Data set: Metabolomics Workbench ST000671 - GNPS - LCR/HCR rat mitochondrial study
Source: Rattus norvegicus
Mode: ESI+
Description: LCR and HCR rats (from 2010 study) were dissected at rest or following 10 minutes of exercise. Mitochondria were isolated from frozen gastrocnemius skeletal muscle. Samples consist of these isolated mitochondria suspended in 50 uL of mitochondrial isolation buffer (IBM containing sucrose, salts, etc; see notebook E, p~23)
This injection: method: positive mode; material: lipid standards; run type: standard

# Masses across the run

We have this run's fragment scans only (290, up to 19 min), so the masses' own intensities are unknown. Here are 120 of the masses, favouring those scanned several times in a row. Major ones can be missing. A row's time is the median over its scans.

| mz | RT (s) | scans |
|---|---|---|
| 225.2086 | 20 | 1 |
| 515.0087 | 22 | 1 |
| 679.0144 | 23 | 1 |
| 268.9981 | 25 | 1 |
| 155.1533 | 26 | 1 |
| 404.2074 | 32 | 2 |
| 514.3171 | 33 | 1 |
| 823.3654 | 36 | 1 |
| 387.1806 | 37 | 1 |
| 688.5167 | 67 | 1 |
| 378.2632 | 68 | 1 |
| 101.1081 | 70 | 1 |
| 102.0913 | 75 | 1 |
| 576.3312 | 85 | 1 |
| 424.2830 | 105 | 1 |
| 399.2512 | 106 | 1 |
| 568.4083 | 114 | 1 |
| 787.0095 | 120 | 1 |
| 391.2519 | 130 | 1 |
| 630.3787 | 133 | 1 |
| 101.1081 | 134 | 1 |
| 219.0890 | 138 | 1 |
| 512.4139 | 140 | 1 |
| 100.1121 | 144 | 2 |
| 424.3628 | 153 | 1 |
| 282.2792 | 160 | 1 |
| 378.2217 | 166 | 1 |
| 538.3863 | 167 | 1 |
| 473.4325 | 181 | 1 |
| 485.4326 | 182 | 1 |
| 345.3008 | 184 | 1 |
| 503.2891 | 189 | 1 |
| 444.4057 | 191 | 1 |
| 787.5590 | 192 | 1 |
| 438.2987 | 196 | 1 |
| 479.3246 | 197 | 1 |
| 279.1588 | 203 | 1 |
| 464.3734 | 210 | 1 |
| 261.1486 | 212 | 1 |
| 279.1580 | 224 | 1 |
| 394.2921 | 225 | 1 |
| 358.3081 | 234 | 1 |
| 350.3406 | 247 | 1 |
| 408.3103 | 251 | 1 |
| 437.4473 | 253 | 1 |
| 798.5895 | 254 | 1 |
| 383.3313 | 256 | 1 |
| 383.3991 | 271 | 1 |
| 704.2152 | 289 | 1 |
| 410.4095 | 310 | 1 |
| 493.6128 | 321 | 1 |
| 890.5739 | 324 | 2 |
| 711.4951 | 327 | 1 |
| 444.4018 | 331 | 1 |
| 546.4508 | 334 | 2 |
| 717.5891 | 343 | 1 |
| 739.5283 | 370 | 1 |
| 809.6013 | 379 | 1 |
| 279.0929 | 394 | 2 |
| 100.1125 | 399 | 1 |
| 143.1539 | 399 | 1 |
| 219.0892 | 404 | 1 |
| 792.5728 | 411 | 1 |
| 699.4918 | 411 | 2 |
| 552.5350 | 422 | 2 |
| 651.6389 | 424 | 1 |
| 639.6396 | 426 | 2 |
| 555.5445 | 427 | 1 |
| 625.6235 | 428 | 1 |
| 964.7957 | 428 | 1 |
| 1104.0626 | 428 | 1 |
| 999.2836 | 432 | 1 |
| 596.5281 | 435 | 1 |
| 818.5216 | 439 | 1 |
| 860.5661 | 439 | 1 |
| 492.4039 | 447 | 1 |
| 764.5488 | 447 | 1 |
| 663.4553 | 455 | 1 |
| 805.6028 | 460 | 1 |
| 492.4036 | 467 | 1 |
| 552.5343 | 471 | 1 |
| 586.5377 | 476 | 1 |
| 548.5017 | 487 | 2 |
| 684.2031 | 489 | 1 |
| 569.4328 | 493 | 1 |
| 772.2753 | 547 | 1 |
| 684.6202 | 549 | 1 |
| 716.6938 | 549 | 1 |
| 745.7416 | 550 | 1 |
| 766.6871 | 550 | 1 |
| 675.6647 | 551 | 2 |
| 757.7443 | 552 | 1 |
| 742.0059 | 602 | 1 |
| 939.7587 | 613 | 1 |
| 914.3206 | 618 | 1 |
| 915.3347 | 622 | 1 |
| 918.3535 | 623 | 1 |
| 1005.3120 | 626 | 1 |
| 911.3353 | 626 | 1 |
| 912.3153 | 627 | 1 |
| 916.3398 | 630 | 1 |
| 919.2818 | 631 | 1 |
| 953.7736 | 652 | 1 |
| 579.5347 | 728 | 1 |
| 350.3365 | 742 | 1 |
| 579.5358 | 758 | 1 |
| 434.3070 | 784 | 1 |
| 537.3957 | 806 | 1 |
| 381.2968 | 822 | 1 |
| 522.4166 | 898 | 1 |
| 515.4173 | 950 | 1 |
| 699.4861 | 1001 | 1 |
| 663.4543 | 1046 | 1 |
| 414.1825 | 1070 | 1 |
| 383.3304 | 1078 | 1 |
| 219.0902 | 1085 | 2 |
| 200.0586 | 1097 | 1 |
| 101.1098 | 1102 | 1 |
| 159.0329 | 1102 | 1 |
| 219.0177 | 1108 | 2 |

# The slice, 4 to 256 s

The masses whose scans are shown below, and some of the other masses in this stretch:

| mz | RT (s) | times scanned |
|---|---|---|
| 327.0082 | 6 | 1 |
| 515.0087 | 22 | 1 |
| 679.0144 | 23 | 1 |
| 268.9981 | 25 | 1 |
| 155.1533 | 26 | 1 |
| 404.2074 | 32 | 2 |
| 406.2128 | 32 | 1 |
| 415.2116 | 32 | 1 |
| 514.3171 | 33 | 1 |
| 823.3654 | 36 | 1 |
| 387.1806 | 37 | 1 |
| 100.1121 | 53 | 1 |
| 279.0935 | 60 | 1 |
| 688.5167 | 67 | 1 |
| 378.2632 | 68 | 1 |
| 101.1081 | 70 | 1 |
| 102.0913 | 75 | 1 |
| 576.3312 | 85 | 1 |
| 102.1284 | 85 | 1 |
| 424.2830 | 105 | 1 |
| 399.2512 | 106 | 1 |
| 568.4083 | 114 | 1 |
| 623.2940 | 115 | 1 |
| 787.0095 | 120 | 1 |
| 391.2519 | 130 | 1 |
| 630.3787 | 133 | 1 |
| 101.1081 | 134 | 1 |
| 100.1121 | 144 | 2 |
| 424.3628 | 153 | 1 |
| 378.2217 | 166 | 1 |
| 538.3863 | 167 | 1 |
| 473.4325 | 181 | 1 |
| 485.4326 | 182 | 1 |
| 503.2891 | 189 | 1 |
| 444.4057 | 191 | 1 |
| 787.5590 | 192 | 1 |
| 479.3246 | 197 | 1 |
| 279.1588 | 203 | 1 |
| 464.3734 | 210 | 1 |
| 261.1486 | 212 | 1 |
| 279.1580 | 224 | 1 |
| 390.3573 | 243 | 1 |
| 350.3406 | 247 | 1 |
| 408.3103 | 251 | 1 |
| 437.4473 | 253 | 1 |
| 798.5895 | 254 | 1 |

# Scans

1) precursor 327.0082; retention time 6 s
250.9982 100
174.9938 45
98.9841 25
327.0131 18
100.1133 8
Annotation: Tentative composition C9H19Cl3O4P+. This spectrum alone may not be enough to confirm it.

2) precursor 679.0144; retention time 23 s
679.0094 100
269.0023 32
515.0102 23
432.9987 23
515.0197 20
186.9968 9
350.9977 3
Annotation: Reads as salt cluster ion (C16H24O16Na9+).

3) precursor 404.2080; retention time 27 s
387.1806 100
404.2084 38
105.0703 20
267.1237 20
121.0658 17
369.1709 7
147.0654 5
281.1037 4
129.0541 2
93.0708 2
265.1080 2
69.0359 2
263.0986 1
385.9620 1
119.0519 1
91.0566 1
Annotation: Ion C22H30NO6+, likely [M+NH4]+ of C22H26O6; structure open.
Possible structures for C22H26O6 [M+NH4]+ (probability):
Cc1ccc(C2OC3COC(c4ccc(C)cc4)OC3C(C(O)CO)O2)cc1, p=47%
Cc1cccc(C2OC3COC(c4cccc(C)c4)OC3C(C(O)CO)O2)c1, p=6%
Cc1ccccc1C1OC2COC(c3ccccc3C)OC2C(C(O)CO)O1, p=5%
Cc1ccc(C2OCC(C3OC(c4ccc(C)cc4)OC3C(O)CO)O2)cc1, p=4%
not listed, p=38%
Peak formulas, by exact mass:
m/z 404.2084 C22H30NO6+ (precursor)
m/z 387.1806 C22H27O6+ (loss of NH3)
m/z 369.1709 C22H25O5+ (loss of H2O + NH3)
m/z 267.1237 C14H19O5+ (loss of C8H11NO)
m/z 147.0654 C6H11O4+
m/z 121.0658 C8H9O+
m/z 105.0703 C8H9+

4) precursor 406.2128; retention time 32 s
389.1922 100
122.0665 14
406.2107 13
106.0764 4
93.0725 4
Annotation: Tentative composition C22H30NO6+. What was isolated is the M+2 isotope of that ion.

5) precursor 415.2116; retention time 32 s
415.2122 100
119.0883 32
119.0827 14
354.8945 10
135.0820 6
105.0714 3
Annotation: Tentative composition C24H31O6+.

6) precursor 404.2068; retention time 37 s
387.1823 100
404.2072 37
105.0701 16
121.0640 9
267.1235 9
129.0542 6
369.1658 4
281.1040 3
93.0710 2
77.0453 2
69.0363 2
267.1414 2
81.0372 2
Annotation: Ion C22H30NO6+, likely [M+NH4]+ of C22H26O6; structure open.
Possible structures for C22H26O6 [M+NH4]+ (probability):
Cc1ccc(C2OC3COC(c4ccc(C)cc4)OC3C(C(O)CO)O2)cc1, p=47%
Cc1cccc(C2OC3COC(c4cccc(C)c4)OC3C(C(O)CO)O2)c1, p=6%
Cc1ccccc1C1OC2COC(c3ccccc3C)OC2C(C(O)CO)O1, p=5%
Cc1ccc(C2OCC(C3OC(c4ccc(C)cc4)OC3C(O)CO)O2)cc1, p=4%
not listed, p=38%
Peak formulas, by exact mass:
m/z 404.2072 C22H30NO6+ (precursor)
m/z 387.1823 C22H27O6+ (loss of NH3)
m/z 267.1235 C14H19O5+ (loss of C8H11NO)
m/z 129.0542 C6H9O3+
m/z 121.0640 C8H9O+
m/z 105.0701 C8H9+

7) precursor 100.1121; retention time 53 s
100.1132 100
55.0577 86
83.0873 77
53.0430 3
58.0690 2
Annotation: Ion formula C6H14N+; adduct and structure open.

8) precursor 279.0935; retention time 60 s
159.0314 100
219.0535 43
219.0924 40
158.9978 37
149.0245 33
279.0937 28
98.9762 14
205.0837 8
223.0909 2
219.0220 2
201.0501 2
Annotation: Likely metal adduct ion.

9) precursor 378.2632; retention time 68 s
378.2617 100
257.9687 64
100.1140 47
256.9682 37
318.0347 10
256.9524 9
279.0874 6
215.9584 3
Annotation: Tentative composition C20H37NNaO4+. This ion alone may not settle the call. Some main peaks are unassigned, so the spectrum may be mixed.

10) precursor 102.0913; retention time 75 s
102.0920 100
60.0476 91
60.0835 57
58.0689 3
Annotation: Tentative composition C5H12NO+.

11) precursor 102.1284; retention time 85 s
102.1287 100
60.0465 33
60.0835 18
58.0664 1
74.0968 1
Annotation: Tentative composition C6H16N+.

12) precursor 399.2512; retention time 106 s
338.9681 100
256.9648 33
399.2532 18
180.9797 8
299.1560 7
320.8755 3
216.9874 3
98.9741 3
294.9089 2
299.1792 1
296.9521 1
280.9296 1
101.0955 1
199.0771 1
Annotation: Tentative composition C18H40O7P+. Some main peaks are unassigned, so the spectrum may be mixed.

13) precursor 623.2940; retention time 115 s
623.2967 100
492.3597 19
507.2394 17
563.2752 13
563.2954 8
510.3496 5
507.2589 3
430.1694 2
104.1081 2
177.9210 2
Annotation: Neutral losses: C2H4O2 to 563.2752. Low-mass fragments fit 104.1081 C5H14NO+.

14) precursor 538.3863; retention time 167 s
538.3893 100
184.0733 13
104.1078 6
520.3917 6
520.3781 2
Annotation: Tentatively the lipid LPC 19:0 (C27H56NO7P, [M+H]+).
Peak formulas, by exact mass:
m/z 538.3893 C27H57NO7P+ (precursor)
m/z 520.3781 C27H55NO6P+ (loss of H2O)
m/z 184.0733 C5H15NO4P+
m/z 104.1078 C5H14NO+

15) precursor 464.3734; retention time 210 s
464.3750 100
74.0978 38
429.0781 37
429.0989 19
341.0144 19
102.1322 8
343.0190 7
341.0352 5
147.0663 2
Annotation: Likely siloxane background ion. This scan alone may not settle the call.

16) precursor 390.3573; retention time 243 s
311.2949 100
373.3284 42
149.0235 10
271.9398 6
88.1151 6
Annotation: Ion formula C22H48NO4+; adduct and structure open. Class: Fatty Acyls.
Possible structures for C22H44O4 [M+NH4]+ (probability):
2-(2-hydroxyethoxy)ethyl octadecanoate, CCCCCCCCCCCCCCCCCC(=O)OCCOCCO, p=35%
not listed, p=65%
Peak formulas, by exact mass:
m/z 311.2949 C20H39O2+

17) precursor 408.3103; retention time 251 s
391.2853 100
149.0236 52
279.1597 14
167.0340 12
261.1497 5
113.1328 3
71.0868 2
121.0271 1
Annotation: Ion C24H42NO4+, likely [M+NH4]+ of C24H38O4; structure open. Class: Benzene and substituted derivatives.
Peak formulas, by exact mass:
m/z 391.2853 C24H39O4+ (loss of NH3)
m/z 279.1597 C16H23O4+ (loss of C8H19N)
m/z 167.0340 C8H7O4+
m/z 149.0236 C8H5O3+

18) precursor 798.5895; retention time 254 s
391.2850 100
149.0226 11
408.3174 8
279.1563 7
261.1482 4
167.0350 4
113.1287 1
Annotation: Appears at about the same time as scan 17, and the two masses fit one molecule, C24H38O4, as [M+NH4]+ there and [2M+NH4]+ here. That would make the ion C48H80NO8+.
Peak formulas, by exact mass:
m/z 391.2850 C24H39O4+
m/z 149.0226 C8H5O3+

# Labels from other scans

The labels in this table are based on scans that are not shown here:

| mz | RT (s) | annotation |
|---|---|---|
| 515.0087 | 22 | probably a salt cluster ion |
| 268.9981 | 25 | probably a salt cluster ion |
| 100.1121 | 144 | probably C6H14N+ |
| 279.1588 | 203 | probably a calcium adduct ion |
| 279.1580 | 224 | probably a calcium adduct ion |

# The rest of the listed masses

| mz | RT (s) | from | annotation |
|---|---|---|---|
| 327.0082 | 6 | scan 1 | tentatively C9H19Cl3O4P+ |
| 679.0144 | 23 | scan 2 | probably a salt cluster ion |
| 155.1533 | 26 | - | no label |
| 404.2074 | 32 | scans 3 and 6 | probably C22H26O6 [M+NH4]+ |
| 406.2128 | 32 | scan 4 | perhaps an isotope peak of C22H30NO6+ |
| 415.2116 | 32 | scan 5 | tentatively C24H31O6+ |
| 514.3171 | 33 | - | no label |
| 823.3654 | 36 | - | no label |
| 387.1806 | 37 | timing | probably [M+H]+ of the molecule that gives 404.2074 (C22H26O6) |
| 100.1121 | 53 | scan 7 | probably C6H14N+ |
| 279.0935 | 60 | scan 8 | probably a metal adduct ion |
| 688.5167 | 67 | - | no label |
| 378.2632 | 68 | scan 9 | tentatively C20H37NNaO4+ (the spectrum may be mixed) |
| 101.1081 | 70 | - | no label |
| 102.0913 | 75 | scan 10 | tentatively C5H12NO+ |
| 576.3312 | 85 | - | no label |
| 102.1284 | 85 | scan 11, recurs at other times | tentatively C6H16N+ (perhaps background, or a peak's tail) |
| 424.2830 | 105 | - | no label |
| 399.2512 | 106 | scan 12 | tentatively C18H40O7P+ (the spectrum may be mixed) |
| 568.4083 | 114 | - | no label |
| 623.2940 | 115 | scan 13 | no label |
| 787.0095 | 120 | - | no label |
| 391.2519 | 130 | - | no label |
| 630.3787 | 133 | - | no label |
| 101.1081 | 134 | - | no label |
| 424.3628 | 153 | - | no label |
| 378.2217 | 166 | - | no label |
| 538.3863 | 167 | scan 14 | tentatively LPC 19:0, C27H56NO7P [M+H]+ |
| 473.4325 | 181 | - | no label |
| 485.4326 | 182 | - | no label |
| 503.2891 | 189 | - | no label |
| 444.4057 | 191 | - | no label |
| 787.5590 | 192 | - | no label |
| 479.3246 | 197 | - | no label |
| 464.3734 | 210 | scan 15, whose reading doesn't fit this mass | no label |
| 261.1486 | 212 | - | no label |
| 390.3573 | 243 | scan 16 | C22H48NO4+ |
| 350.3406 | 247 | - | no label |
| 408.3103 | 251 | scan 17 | probably C24H38O4 [M+NH4]+ |
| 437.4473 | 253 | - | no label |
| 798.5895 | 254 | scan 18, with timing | probably [2M+NH4]+ of the molecule that gives 408.3103 (C24H38O4) |

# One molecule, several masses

- At 32 s, 2 masses probably come from one molecule, C22H26O6: 404.2074 [M+NH4]+ and 387.1806 [M+H]+.
- At 251 s, 2 masses probably come from one molecule, C24H38O4: 408.3103 [M+NH4]+ and 798.5895 [2M+NH4]+.